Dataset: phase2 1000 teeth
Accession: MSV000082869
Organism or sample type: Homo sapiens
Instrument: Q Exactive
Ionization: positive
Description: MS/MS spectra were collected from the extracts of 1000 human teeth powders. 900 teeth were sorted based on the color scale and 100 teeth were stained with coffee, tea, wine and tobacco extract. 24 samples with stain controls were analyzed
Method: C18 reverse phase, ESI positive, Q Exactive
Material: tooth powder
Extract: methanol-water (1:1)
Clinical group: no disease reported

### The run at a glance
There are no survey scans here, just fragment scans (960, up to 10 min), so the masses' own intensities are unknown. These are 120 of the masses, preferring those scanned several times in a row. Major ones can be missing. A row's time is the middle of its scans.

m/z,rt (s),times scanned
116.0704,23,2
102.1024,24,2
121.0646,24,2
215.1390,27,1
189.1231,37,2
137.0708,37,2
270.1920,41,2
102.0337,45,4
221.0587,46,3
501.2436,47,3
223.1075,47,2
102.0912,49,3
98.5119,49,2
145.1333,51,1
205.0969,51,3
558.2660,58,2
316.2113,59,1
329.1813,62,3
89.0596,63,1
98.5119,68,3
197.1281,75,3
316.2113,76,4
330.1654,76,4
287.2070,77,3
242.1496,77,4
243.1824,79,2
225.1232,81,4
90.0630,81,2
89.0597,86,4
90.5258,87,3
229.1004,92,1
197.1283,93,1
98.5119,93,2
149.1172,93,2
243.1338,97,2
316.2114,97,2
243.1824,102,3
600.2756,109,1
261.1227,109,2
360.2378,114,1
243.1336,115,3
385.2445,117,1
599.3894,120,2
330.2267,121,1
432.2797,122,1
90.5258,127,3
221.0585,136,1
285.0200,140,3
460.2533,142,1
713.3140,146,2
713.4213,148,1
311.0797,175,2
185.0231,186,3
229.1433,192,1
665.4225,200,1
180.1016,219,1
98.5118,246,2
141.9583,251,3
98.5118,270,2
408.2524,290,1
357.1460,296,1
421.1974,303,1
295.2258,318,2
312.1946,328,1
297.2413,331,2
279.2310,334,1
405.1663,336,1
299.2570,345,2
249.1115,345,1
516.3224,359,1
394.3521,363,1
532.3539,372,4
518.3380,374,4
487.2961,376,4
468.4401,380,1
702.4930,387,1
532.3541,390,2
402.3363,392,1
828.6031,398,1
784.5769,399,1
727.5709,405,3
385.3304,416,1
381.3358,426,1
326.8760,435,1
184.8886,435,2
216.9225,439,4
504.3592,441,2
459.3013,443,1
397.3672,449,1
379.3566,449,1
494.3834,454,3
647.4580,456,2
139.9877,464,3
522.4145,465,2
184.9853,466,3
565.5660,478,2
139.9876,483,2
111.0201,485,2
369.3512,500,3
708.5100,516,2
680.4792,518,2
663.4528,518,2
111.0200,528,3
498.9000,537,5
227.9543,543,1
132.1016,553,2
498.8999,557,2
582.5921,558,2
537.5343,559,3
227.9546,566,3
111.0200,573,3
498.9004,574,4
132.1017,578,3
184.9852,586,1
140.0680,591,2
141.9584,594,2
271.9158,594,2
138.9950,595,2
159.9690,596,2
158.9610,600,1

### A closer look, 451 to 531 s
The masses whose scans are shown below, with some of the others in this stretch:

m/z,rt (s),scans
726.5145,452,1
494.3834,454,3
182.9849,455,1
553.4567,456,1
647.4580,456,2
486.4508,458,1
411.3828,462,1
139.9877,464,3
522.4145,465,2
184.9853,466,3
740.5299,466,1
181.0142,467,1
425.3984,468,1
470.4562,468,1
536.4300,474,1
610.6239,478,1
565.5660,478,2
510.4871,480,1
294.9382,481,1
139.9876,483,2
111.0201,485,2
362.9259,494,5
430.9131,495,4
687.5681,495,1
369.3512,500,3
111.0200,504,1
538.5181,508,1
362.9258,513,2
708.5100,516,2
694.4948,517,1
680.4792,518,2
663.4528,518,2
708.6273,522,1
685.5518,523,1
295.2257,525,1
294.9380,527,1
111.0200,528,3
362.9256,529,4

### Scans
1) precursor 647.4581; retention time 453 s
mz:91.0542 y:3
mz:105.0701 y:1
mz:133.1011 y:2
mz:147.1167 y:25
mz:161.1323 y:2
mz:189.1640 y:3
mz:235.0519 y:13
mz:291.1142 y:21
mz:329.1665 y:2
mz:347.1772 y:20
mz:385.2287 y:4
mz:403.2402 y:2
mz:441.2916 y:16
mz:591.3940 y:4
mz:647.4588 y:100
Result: Tentatively Irgafos 168, CC(C)(C)c1ccc(OP(Oc2ccc(C(C)(C)C)cc2C(C)(C)C)Oc2ccc(C(C)(C)C)cc2C(C)(C)C)c(C(C)(C)C)c1 (C42H63O3P, [M+H]+).
Peaks:
  647.4588: C42H64O3P+ precursor
  591.3940: C38H56O3P+ loss of C4H8
  403.2402: C24H36O3P+
  291.1142: C16H20O3P+
  235.0519: C12H12O3P+
  189.1640: C14H21+
  161.1323: C12H17+
  147.1167: C11H15+
  133.1011: C10H13+
  105.0701: C8H9+
  91.0542: C7H7+
Candidates for C42H63O3P [M+H]+, with the chance of each:
  Irgafos 168, CC(C)(C)c1ccc(OP(Oc2ccc(C(C)(C)C)cc2C(C)(C)C)Oc2ccc(C(C)(C)C)cc2C(C)(C)C)c(C(C)(C)C)c1, p=0.62
  tris(3,5-ditert-butylphenyl) phosphite, CC(C)(C)c1cc(OP(Oc2cc(C(C)(C)C)cc(C(C)(C)C)c2)Oc2cc(C(C)(C)C)cc(C(C)(C)C)c2)cc(C(C)(C)C)c1, p=0.04
  something else, p=0.34

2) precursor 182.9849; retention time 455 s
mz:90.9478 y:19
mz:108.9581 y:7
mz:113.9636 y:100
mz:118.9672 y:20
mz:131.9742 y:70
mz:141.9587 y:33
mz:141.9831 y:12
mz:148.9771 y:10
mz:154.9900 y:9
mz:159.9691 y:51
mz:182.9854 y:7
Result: Reads as inorganic or metal-containing ion.

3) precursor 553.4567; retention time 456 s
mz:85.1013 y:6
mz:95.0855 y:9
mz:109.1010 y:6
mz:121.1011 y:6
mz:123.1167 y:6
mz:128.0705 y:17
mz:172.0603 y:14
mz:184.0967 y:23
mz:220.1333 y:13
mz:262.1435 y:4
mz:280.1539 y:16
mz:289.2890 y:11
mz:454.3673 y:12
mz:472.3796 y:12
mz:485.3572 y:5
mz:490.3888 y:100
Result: Ion C32H61N2O5+, likely [M+NH4]+ of C32H57NO5; structure open.
Peaks:
  490.3888: C30H52NO4+
  472.3796: C30H50NO3+
  454.3673: C30H48NO2+
  289.2890: C21H37+
  280.1539: C15H22NO4+
  262.1435: C15H20NO3+
  220.1333: C13H18NO2+
  184.0967: C9H14NO3+
  172.0603: C7H10NO4+
  128.0705: C6H10NO2+
  123.1167: C9H15+
  121.1011: C9H13+
  109.1010: C8H13+
  95.0855: C7H11+
  85.1013: C6H13+

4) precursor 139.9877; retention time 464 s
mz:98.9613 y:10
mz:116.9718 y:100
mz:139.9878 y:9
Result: Reads as inorganic or metal-containing ion. A better scan would help confirm this.

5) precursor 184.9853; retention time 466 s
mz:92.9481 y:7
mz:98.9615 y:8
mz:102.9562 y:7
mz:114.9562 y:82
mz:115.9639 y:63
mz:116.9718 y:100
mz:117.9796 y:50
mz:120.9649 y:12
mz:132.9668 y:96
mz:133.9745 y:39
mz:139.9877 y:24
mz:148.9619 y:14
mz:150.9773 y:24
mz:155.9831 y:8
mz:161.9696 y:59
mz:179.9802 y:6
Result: Reads as inorganic or metal-containing ion.

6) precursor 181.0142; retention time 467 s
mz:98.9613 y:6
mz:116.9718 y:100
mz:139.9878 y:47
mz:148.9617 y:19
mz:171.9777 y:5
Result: Reads as inorganic or metal-containing ion.

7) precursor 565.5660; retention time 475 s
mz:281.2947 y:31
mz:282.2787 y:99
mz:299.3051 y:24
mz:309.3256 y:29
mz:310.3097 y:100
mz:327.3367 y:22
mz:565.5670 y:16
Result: Likely N-[2-(hexadecanoylamino)ethyl]octadecanamide, CCCCCCCCCCCCCCCCCC(=O)NCCNC(=O)CCCCCCCCCCCCCCC or a close isomer (C36H72N2O2, [M+H]+). Class: Fatty Acyls.
Peaks:
  565.5670: C36H73N2O2+ precursor
  327.3367: C20H43N2O+
  310.3097: C20H40NO+
  309.3256: C20H41N2+
  299.3051: C18H39N2O+
  282.2787: C18H36NO+
  281.2947: C18H37N2+

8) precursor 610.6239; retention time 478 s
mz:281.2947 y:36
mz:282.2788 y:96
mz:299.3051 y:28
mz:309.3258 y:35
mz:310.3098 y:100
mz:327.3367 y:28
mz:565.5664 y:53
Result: Precursor loses C2H7N to 565.5664. Tentative formulas, best first: C38H80N3O2+ 0.70. If right, neutral C38H79N3O2, [M+H]+. Under C38H80N3O2+: fragments: 565.5664 C36H73N2O2+, 327.3367 C20H43N2O+, 310.3098 C20H40NO+, 309.3258 C20H41N2+, 299.3051 C18H39N2O+, 282.2788 C18H36NO+, 281.2947 C18H37N2+. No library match.

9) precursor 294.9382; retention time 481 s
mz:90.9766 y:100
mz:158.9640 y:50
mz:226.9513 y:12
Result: Reads as salt cluster ion.

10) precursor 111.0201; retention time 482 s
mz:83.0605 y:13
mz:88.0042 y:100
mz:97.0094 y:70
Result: Best ion formula, uncertain: C2H8O3P+. A better scan would help confirm this. Some main peaks are unassigned, so the spectrum may be mixed.

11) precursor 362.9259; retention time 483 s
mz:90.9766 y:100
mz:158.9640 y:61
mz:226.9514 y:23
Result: Reads as salt cluster ion.

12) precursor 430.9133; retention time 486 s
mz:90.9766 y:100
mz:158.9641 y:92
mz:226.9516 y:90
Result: Reads as salt cluster ion.

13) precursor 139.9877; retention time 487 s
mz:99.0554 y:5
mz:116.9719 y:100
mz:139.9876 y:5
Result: Reads as inorganic or metal-containing ion. A better scan would help confirm this.

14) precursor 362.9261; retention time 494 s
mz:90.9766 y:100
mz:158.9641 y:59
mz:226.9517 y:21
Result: Reads as salt cluster ion.

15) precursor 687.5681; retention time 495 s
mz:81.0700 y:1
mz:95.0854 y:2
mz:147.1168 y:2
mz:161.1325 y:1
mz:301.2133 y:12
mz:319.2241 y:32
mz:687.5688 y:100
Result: Ion C45H76NaO3+, likely [M+Na]+ of C45H76O3; structure open.
Peaks:
  687.5688: C45H76NaO3+ precursor
  319.2241: C18H32NaO3+
  301.2133: C18H30NaO2+
  161.1325: C12H17+
  147.1168: C11H15+
  95.0854: C7H11+
  81.0700: C6H9+

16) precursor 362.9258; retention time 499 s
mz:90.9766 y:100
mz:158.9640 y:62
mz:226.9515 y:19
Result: Reads as salt cluster ion.

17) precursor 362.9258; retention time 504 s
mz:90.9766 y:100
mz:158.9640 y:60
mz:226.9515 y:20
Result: Reads as salt cluster ion.

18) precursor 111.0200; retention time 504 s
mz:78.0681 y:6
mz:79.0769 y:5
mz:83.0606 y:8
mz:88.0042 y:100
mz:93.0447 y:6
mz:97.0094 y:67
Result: Best ion formula, uncertain: C2H8O3P+. A better scan would help confirm this.

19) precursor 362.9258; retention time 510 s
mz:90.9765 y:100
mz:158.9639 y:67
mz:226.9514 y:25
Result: Reads as salt cluster ion.

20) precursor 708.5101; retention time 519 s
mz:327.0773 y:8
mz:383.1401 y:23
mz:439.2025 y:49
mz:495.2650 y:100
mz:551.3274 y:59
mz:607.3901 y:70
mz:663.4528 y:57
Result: Best ion formula, uncertain: C45H71ClNO3+. A better scan would help confirm this.
Peaks:
  663.4528: C43H64ClO3+ loss of C2H7N
  607.3901: C39H56ClO3+
  551.3274: C35H48ClO3+
  495.2650: C31H40ClO3+
  439.2025: C27H32ClO3+
  383.1401: C23H24ClO3+
  327.0773: C19H16ClO3+

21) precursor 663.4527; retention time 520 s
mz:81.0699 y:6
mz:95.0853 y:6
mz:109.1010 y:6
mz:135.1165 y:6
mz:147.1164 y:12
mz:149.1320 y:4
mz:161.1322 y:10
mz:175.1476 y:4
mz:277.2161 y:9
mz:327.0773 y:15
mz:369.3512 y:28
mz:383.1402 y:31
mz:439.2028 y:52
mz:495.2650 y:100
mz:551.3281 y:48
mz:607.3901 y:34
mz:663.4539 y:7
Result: [M+H]+ of C42H63O4P, probably Tris(2,4-di-tert-butylphenyl)phosphate, CC(C)(C)c1ccc(OP(=O)(Oc2ccc(C(C)(C)C)cc2C(C)(C)C)Oc2ccc(C(C)(C)C)cc2C(C)(C)C)c(C(C)(C)C)c1.
Peaks:
  663.4539: C42H64O4P+ precursor
  607.3901: C38H56O4P+ loss of C4H8
  551.3281: C34H48O4P+
  495.2650: C30H40O4P+
  439.2028: C26H32O4P+
  383.1402: C22H24O4P+
  369.3512: C27H45+
  327.0773: C18H16O4P+
  175.1476: C13H19+
  161.1322: C12H17+
  149.1320: C11H17+
  147.1164: C11H15+
  135.1165: C10H15+
  109.1010: C8H13+
  95.0853: C7H11+
  81.0699: C6H9+
Candidates for C42H63O4P [M+H]+, with the chance of each:
  Tris(2,4-di-tert-butylphenyl)phosphate, CC(C)(C)c1ccc(OP(=O)(Oc2ccc(C(C)(C)C)cc2C(C)(C)C)Oc2ccc(C(C)(C)C)cc2C(C)(C)C)c(C(C)(C)C)c1, p=0.74
  tris(3,5-ditert-butylphenyl) phosphate, CC(C)(C)c1cc(OP(=O)(Oc2cc(C(C)(C)C)cc(C(C)(C)C)c2)Oc2cc(C(C)(C)C)cc(C(C)(C)C)c2)cc(C(C)(C)C)c1, p=0.04
  something else, p=0.22

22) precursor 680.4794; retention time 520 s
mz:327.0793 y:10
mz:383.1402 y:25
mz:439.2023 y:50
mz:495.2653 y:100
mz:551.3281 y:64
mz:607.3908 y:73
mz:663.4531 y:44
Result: Elutes with scan 21, and together they fit one molecule, C42H63O4P, as [M+H]+ there and [M+NH4]+ here. [M+NH4]+ of C42H63O4P, probably Tris(2,4-di-tert-butylphenyl)phosphate, CC(C)(C)c1ccc(OP(=O)(Oc2ccc(C(C)(C)C)cc2C(C)(C)C)Oc2ccc(C(C)(C)C)cc2C(C)(C)C)c(C(C)(C)C)c1.
Peaks:
  663.4531: C42H64O4P+ loss of NH3
  607.3908: C38H56O4P+ loss of C4H11N
  551.3281: C34H48O4P+
  495.2653: C30H40O4P+
  439.2023: C26H32O4P+
  383.1402: C22H24O4P+
Candidates for C42H63O4P [M+NH4]+, with the chance of each:
  Tris(2,4-di-tert-butylphenyl)phosphate, CC(C)(C)c1ccc(OP(=O)(Oc2ccc(C(C)(C)C)cc2C(C)(C)C)Oc2ccc(C(C)(C)C)cc2C(C)(C)C)c(C(C)(C)C)c1, p=0.84
  something else, p=0.16

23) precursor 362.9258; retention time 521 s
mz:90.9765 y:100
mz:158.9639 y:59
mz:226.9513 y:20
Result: Reads as salt cluster ion.

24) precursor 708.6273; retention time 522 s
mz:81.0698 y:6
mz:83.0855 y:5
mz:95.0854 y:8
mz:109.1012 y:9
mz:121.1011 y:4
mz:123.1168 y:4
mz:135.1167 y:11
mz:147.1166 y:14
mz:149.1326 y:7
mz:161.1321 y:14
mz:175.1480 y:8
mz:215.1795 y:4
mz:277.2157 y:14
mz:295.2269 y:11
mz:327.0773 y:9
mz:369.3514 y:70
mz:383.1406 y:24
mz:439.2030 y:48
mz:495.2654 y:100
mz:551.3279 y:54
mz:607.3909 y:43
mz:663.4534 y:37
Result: Ion C47H82NO3+, likely [M+NH4]+ of C47H78O3; structure open. Some main peaks are unassigned, so the spectrum may be mixed.

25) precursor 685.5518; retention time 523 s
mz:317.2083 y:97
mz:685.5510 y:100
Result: Tentatively CCCCCCc1ccc(CCCCCCCC(=O)OC2CCC3(C)C(=CCC4C3CCC3(C)C(C(C)CCCC(C)C)CCC43)C2)o1 or a related isomer (C45H74O3, [M+Na]+). Another ion of the same compound would help confirm this.
Peaks:
  685.5510: C45H74NaO3+ precursor
  317.2083: C18H30NaO3+

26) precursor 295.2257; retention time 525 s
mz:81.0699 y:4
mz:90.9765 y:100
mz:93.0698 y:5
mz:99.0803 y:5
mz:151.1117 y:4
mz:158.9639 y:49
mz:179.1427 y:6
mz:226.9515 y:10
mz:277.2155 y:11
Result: Ion C18H31O3+, likely [M+H]+ of C18H30O3; structure open. Some main peaks are unassigned, so the spectrum may be mixed.

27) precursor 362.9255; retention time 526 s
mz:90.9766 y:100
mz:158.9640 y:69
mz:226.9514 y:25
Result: Reads as salt cluster ion.

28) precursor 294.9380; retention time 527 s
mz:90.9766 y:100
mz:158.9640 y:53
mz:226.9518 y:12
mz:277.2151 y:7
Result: Reads as salt cluster ion.

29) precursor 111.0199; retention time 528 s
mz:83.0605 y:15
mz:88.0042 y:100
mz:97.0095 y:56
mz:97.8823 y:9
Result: Composition C2H8O3P+; not identified further. A better scan would help confirm this.

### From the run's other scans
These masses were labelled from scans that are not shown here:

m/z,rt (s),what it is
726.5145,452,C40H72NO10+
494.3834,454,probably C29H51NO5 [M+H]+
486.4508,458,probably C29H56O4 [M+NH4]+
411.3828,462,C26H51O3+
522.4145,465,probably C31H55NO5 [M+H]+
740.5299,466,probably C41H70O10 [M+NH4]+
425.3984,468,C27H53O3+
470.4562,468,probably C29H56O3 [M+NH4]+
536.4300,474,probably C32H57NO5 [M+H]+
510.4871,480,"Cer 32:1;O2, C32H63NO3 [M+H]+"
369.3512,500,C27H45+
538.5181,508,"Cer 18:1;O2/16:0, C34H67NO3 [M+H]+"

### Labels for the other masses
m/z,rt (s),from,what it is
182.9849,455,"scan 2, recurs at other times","probably an inorganic or metal-containing ion (perhaps background, or a peak's tail)"
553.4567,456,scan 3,probably C32H57NO5 [M+NH4]+
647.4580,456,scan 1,"tentatively Irgafos 168, C42H63O3P [M+H]+, usually a lab contaminant"
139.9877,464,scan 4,probably an inorganic or metal-containing ion
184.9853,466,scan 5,probably an inorganic or metal-containing ion
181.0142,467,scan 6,probably an inorganic or metal-containing ion
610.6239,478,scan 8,unassigned
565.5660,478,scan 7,"likely N-[2-(hexadecanoylamino)ethyl]octadecanamide or an isomer, C36H72N2O2 [M+H]+, usually a lab contaminant"
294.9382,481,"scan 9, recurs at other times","probably a salt cluster ion (perhaps background, or a peak's tail)"
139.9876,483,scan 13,probably an inorganic or metal-containing ion
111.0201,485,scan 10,tentatively C2H8O3P+ (the spectrum may be mixed)
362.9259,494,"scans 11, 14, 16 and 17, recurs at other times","probably a salt cluster ion (perhaps background, or a peak's tail)"
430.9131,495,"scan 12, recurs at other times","probably a salt cluster ion (perhaps background, or a peak's tail)"
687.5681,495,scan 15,probably C45H76O3 [M+Na]+
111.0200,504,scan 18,tentatively C2H8O3P+
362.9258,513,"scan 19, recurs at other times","probably a salt cluster ion (perhaps background, or a peak's tail)"
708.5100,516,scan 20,tentatively C45H71ClNO3+
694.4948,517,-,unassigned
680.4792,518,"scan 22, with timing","probably [M+NH4]+ of the molecule that gives 663.4528 (likely Tris(2,4-di-tert-butylphenyl)phosphate), usually a lab contaminant"
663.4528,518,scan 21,"likely Tris(2,4-di-tert-butylphenyl)phosphate, C42H63O4P [M+H]+, usually a lab contaminant"
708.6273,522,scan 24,probably C47H78O3 [M+NH4]+ (the spectrum may be mixed)
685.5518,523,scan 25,"tentatively CCCCCCc1ccc(CCCCCCCC(=O)OC2CCC3(C)C(=CCC4C3CCC3(C)C(C(C)CCCC(C)C)CCC43)C2)o1 or an isomer, C45H74O3 [M+Na]+"
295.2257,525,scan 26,probably C18H30O3 [M+H]+ (the spectrum may be mixed)
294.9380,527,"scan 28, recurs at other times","probably a salt cluster ion (perhaps background, or a peak's tail)"
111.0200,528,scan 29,probably C2H8O3P+
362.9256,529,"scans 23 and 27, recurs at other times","probably a salt cluster ion (perhaps background, or a peak's tail)"

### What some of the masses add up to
- At 518 s, 2 masses probably come from one molecule, likely Tris(2,4-di-tert-butylphenyl)phosphate (C42H63O4P), usually a lab contaminant: 663.4528 [M+H]+ and 680.4792 [M+NH4]+.